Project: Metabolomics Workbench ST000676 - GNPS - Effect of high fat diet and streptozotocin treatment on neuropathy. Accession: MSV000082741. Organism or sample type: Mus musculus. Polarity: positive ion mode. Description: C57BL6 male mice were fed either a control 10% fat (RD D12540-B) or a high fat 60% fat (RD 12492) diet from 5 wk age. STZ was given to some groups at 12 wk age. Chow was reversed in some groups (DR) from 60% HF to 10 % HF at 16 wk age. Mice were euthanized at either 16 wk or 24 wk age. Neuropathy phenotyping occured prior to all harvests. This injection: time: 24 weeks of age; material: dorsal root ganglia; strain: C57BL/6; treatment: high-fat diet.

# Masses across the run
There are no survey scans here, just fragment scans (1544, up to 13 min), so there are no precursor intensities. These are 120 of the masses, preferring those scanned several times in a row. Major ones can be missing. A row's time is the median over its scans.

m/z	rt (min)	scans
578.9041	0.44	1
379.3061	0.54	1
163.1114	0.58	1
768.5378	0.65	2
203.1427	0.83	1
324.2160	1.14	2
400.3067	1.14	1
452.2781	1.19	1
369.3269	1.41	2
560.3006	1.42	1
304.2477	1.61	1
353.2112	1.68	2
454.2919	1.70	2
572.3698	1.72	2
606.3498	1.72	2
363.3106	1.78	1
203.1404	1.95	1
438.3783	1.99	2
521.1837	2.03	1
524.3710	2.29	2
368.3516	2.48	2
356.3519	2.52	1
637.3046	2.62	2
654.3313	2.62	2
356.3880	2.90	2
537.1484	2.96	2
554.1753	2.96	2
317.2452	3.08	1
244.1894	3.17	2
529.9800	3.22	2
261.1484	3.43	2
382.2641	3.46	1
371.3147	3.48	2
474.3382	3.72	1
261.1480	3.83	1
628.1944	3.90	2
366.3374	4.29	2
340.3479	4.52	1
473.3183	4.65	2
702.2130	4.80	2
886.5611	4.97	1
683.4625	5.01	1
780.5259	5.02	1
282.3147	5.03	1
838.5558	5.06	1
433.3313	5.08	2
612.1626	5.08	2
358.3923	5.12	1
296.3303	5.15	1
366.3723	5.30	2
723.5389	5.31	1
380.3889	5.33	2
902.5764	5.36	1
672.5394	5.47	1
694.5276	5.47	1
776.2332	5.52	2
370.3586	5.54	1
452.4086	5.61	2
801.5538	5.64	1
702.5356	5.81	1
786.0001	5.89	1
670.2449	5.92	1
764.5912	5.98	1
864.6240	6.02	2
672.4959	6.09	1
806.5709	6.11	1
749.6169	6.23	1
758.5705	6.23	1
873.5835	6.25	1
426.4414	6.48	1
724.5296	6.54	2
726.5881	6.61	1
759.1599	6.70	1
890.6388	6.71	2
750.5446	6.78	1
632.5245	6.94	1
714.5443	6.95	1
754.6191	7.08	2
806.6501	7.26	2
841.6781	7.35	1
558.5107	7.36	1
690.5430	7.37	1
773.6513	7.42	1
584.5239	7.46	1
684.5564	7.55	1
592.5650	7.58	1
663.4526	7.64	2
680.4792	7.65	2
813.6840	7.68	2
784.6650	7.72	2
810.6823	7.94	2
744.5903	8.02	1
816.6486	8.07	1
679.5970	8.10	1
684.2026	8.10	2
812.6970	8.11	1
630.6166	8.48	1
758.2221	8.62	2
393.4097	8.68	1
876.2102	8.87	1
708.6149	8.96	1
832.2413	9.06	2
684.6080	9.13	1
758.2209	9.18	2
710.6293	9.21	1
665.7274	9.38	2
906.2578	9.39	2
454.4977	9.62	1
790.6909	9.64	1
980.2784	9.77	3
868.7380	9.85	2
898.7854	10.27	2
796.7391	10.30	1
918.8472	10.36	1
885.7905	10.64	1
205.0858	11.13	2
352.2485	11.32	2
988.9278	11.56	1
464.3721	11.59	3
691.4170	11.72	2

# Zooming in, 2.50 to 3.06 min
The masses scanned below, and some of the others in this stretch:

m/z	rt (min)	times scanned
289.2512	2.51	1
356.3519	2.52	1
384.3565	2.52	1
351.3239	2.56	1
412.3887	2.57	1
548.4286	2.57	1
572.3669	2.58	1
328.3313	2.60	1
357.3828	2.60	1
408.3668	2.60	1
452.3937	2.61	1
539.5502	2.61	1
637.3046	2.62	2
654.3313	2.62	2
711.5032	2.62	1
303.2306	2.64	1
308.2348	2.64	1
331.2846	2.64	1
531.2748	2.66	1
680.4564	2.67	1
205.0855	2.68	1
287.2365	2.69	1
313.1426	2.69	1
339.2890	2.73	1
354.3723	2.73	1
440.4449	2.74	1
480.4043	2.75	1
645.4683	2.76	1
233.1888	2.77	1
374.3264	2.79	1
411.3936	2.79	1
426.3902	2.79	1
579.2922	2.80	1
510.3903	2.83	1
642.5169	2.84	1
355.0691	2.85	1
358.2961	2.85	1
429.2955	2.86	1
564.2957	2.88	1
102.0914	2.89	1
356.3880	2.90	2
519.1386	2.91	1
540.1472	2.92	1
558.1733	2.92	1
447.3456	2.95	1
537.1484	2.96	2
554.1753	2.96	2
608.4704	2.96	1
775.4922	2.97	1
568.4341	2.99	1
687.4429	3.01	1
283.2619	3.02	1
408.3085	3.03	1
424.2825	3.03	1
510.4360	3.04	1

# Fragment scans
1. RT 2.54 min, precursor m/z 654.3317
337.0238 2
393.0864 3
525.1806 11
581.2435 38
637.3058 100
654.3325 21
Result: Best ion formula, uncertain: C33H54NO8P2+.
Peak assignments:
525.1806 C25H35O8P2+ (C8H19N lost)
581.2435 C29H43O8P2+ (C4H11N lost)
637.3058 C33H51O8P2+ (NH3 lost)
654.3325 precursor
Candidates for C33H50O8P2 [M+NH4]+, with the chance of each:
CC(C)(C)c1ccc(OP2(=O)OCC3(CO2)COP(=O)(Oc2ccc(C(C)(C)C)cc2C(C)(C)C)OC3)c(C(C)(C)C)c1 0.38
other 0.62

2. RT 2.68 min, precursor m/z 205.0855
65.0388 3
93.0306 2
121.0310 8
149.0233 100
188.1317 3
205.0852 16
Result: Likely Monobutyl phthalate, CCCCOC(=O)c1ccccc1C(=O)O (C12H14O4, [M+H-H2O]+). Class: Benzene and substituted derivatives.
Peak assignments:
149.0233 C8H5O3+ (*C(=O)c1ccccc1C(=O)O)
205.0852 precursor
Candidates for C12H14O4 [M+H-H2O]+, with the chance of each:
Monobutyl phthalate, CCCCOC(=O)c1ccccc1C(=O)O 0.81
other 0.19

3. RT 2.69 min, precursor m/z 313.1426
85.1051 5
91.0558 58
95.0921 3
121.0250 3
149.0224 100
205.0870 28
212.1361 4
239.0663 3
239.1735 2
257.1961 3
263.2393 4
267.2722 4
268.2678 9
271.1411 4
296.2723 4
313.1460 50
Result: [M+H]+ of C19H20O4; probably Benzyl butyl phthalate, CCCCOC(=O)c1ccccc1C(=O)OCc1ccccc1 or a near isomer. This scan alone may not settle the call.
Peak assignments:
149.0224 C8H5O3+ (C11H16O lost)
205.0870 C12H13O3+ (C7H8O lost)
313.1460 precursor

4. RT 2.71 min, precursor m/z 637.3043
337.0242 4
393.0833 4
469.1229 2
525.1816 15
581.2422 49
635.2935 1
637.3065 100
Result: Best ion formula, uncertain: C33H51O8P2+. Another ion of the same compound would help confirm this.
Peak assignments:
525.1816 C25H35O8P2+ (C8H16 lost)
581.2422 C29H43O8P2+ (C4H8 lost)
637.3065 precursor

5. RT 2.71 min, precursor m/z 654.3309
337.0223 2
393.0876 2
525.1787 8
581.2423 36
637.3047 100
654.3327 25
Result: Tentatively CC(C)(C)c1ccc(OP2(=O)OCC3(CO2)COP(=O)(Oc2ccc(C(C)(C)C)cc2C(C)(C)C)OC3)c(C(C)(C)C)c1 (C33H50O8P2, [M+NH4]+).
Peak assignments:
525.1787 C25H35O8P2+ (C8H19N lost)
581.2423 C29H43O8P2+ (C4H11N lost)
637.3047 C33H51O8P2+ (NH3 lost)
654.3327 precursor
Candidates for C33H50O8P2 [M+NH4]+, with the chance of each:
CC(C)(C)c1ccc(OP2(=O)OCC3(CO2)COP(=O)(Oc2ccc(C(C)(C)C)cc2C(C)(C)C)OC3)c(C(C)(C)C)c1 0.55
other 0.45

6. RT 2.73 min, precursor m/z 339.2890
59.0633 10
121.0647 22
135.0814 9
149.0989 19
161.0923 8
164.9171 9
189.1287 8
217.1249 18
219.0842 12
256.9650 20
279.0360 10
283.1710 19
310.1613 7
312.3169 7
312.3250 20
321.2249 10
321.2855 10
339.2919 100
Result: Best ion formula, uncertain: C21H39O3+. May be an in-source fragment.

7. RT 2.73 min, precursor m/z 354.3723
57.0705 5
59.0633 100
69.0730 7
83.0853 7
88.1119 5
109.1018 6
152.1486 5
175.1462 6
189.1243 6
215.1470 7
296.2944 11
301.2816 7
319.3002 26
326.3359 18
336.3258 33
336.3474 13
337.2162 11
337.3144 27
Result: Small ions: 109.1018 C8H13+, 88.1119 C5H14N+, 83.0853 C6H11+, 57.0705 C4H9+.

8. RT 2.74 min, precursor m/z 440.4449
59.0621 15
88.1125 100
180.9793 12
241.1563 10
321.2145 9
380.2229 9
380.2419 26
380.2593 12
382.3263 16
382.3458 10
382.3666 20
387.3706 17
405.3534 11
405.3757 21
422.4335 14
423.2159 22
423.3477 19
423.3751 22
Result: Mass differences fit H2O to 422.4335. Small ions: 88.1125 C5H14N+. Formula candidates: C28H58NO2+, score 0.34.

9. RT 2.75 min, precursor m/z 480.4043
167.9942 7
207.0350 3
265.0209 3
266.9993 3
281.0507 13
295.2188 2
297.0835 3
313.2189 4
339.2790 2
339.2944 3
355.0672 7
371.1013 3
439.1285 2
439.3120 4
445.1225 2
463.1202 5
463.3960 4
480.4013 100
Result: No annotation.

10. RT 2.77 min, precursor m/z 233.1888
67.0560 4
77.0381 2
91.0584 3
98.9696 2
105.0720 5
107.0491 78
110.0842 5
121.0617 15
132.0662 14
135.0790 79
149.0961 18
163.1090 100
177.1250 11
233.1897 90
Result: The ion is C16H25O+. This scan alone may not settle the call.

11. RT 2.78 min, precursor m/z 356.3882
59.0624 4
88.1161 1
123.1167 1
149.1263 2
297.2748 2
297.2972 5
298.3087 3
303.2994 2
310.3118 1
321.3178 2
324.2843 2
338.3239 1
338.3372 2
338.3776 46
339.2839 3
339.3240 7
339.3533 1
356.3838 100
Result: Mass differences fit H2O to 338.3776. Formula candidates: C23H50NO+, score 0.72. If right, neutral C23H49NO, [M+H]+. If C23H50NO+: fragment formulas: 338.3776 C23H48N+, 298.3087 C19H40NO+.

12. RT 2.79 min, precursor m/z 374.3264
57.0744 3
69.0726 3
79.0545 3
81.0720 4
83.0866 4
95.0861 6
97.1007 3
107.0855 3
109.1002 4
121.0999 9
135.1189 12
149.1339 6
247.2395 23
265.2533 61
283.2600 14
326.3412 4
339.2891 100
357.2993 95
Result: Likely the lipid MG 18:1 (C21H40O4, [M+NH4]+).
Peak assignments:
83.0866 C6H11+
95.0861 C7H11+
265.2533 C18H33O+
339.2891 C21H39O3+ (H2O + NH3 lost)
357.2993 C21H41O4+ (NH3 lost)

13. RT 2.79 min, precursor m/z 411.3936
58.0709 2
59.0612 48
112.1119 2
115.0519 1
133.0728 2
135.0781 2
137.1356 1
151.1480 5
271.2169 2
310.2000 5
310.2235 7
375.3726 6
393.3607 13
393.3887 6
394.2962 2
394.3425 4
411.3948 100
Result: Best ion formula, uncertain: C25H51N2O2+. Another ion of the same compound would help confirm this.
Peak assignments:
59.0612 C2H7N2+
112.1119 C7H14N+
151.1480 C11H19+
375.3726 C25H47N2+ (2 H2O lost)
411.3948 precursor

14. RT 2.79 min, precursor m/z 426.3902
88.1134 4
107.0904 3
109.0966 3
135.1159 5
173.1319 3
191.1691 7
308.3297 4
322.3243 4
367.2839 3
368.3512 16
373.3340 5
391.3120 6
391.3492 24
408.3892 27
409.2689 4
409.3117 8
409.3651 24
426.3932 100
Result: Mass differences fit NH3 to 409.3651.

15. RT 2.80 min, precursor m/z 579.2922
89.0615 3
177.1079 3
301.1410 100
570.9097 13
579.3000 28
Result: The ion is C32H44NaO8+. This scan alone may not settle the call.
Peak assignments:
301.1410 C16H22NaO4+

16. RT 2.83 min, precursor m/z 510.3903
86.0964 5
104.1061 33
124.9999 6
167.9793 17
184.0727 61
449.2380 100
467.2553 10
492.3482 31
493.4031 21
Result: The ion is C26H57NO6P+.

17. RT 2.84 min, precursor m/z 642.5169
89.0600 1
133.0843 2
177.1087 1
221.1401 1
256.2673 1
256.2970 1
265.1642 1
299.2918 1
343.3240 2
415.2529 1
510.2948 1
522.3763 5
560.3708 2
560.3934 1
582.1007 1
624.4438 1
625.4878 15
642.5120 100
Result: [M+NH4]+ of C33H68O10; a weak lead is CCCCCCCCCCCCCCCOCCOCCOCCOCCOCCOCCOCCOCCOCCO or something close to it. Class: Organooxygen compounds. This scan alone may not settle the call.
Peak assignments:
89.0600 C4H9O2+
265.1642 C12H25O6+
343.3240 C24H41N+•
415.2529 C18H39O10+
625.4878 C33H69O10+ (NH3 lost)
642.5120 precursor

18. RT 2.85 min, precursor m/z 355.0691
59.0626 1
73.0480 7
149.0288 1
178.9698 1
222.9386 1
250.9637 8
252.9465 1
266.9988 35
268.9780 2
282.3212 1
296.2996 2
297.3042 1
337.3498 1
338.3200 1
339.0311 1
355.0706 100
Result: Likely siloxane background ion.

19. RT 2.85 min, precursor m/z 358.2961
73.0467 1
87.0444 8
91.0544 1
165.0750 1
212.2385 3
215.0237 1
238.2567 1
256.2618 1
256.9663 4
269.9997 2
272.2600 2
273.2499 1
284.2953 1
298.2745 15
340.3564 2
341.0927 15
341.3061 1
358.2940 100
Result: The ion is C20H40NO4+.
Peak assignments:
87.0444 C4H7O2+
212.2385 C14H30N+ (C6H10O4 lost)
256.2618 C16H34NO+ (C4H6O3 lost)
272.2600 C16H34NO2+ (C4H6O2 lost)
284.2953 C18H38NO+ (C2H2O3 lost)
298.2745 C18H36NO2+ (C2H4O2 lost)
358.2940 precursor

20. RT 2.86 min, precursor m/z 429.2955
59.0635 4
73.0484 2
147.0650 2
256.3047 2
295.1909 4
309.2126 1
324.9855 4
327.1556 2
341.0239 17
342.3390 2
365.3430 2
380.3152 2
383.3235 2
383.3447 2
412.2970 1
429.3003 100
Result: Best ion formula, uncertain: C25H42NaO4+. Another ion of the same compound would help confirm this.

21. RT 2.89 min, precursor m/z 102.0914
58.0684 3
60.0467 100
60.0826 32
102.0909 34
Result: Best ion formula, uncertain: C5H12NO+.

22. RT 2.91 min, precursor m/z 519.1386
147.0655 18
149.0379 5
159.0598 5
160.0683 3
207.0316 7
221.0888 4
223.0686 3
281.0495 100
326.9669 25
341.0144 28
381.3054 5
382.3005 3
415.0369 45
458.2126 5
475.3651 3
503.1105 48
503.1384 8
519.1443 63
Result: Likely siloxane background ion.

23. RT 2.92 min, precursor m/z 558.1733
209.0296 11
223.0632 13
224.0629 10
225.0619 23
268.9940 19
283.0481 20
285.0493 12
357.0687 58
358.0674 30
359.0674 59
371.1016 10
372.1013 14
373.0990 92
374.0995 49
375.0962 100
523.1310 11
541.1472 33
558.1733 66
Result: Mass differences fit NH3 to 541.1472. Formula candidates: C23H32N3O11S+, score 0.24.

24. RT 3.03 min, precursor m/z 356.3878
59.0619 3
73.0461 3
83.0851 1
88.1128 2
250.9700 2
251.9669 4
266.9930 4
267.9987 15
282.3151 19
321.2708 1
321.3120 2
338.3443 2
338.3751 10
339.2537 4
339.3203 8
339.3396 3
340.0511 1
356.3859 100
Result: Best ion formula, uncertain: C23H50NO+.

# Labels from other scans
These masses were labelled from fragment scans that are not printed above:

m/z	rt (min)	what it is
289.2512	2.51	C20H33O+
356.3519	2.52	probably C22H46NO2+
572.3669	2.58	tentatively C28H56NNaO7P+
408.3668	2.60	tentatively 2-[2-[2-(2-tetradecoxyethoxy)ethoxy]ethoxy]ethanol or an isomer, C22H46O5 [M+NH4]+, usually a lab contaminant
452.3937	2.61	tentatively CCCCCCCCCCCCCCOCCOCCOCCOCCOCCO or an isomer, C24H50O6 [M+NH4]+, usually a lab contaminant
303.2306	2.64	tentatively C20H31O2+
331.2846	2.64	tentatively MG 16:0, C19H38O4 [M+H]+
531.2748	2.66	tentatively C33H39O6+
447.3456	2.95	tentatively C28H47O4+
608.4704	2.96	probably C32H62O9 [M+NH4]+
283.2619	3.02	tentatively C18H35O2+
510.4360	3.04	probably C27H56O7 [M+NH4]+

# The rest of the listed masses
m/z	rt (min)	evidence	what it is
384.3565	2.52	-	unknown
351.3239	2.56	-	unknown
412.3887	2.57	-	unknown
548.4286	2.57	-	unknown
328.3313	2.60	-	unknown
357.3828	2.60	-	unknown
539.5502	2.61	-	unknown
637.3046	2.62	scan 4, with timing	probably [M+H]+ of the molecule that gives 654.3313 (C33H50O8P2), usually a lab contaminant
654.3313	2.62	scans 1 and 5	tentatively CC(C)(C)c1ccc(OP2(=O)OCC3(CO2)COP(=O)(Oc2ccc(C(C)(C)C)cc2C(C)(C)C)OC3)c(C(C)(C)C)c1, C33H50O8P2 [M+NH4]+, usually a lab contaminant
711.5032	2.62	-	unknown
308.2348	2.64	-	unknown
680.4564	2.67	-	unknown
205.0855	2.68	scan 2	likely Monobutyl phthalate, C12H14O4 [M+H-H2O]+, usually a lab contaminant
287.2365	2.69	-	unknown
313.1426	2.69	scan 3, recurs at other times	likely Benzyl butyl phthalate or an isomer, C19H20O4 [M+H]+, usually a lab contaminant (perhaps background, or a peak's tail)
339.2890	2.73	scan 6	tentatively C21H39O3+
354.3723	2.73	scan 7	unknown
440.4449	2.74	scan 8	unknown
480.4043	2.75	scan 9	unknown
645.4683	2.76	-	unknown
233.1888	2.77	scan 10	probably C16H25O+
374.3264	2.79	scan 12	likely MG 18:1, C21H40O4 [M+NH4]+
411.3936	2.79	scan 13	tentatively C25H51N2O2+
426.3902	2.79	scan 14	unknown
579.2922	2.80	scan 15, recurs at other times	probably C32H44NaO8+ (perhaps background, or a peak's tail)
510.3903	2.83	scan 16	probably C26H57NO6P+
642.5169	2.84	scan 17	tentatively CCCCCCCCCCCCCCCOCCOCCOCCOCCOCCOCCOCCOCCOCCO or an isomer, C33H68O10 [M+NH4]+, usually a lab contaminant
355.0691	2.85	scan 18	probably a siloxane background ion
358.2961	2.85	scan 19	C20H40NO4+
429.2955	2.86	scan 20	tentatively C25H42NaO4+
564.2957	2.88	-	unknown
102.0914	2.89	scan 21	tentatively C5H12NO+
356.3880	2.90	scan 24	tentatively C23H50NO+
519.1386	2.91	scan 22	probably a siloxane background ion
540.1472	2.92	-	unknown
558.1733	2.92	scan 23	unknown
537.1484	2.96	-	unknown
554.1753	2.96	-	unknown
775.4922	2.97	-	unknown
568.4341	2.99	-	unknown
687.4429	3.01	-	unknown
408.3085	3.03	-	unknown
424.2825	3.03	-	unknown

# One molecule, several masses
- At 2.62 min, 2 masses probably come from one molecule, tentatively CC(C)(C)c1ccc(OP2(=O)OCC3(CO2)COP(=O)(Oc2ccc(C(C)(C)C)cc2C(C)(C)C)OC3)c(C(C)(C)C)c1 (C33H50O8P2), usually a lab contaminant: 654.3313 [M+NH4]+ and 637.3046 [M+H]+.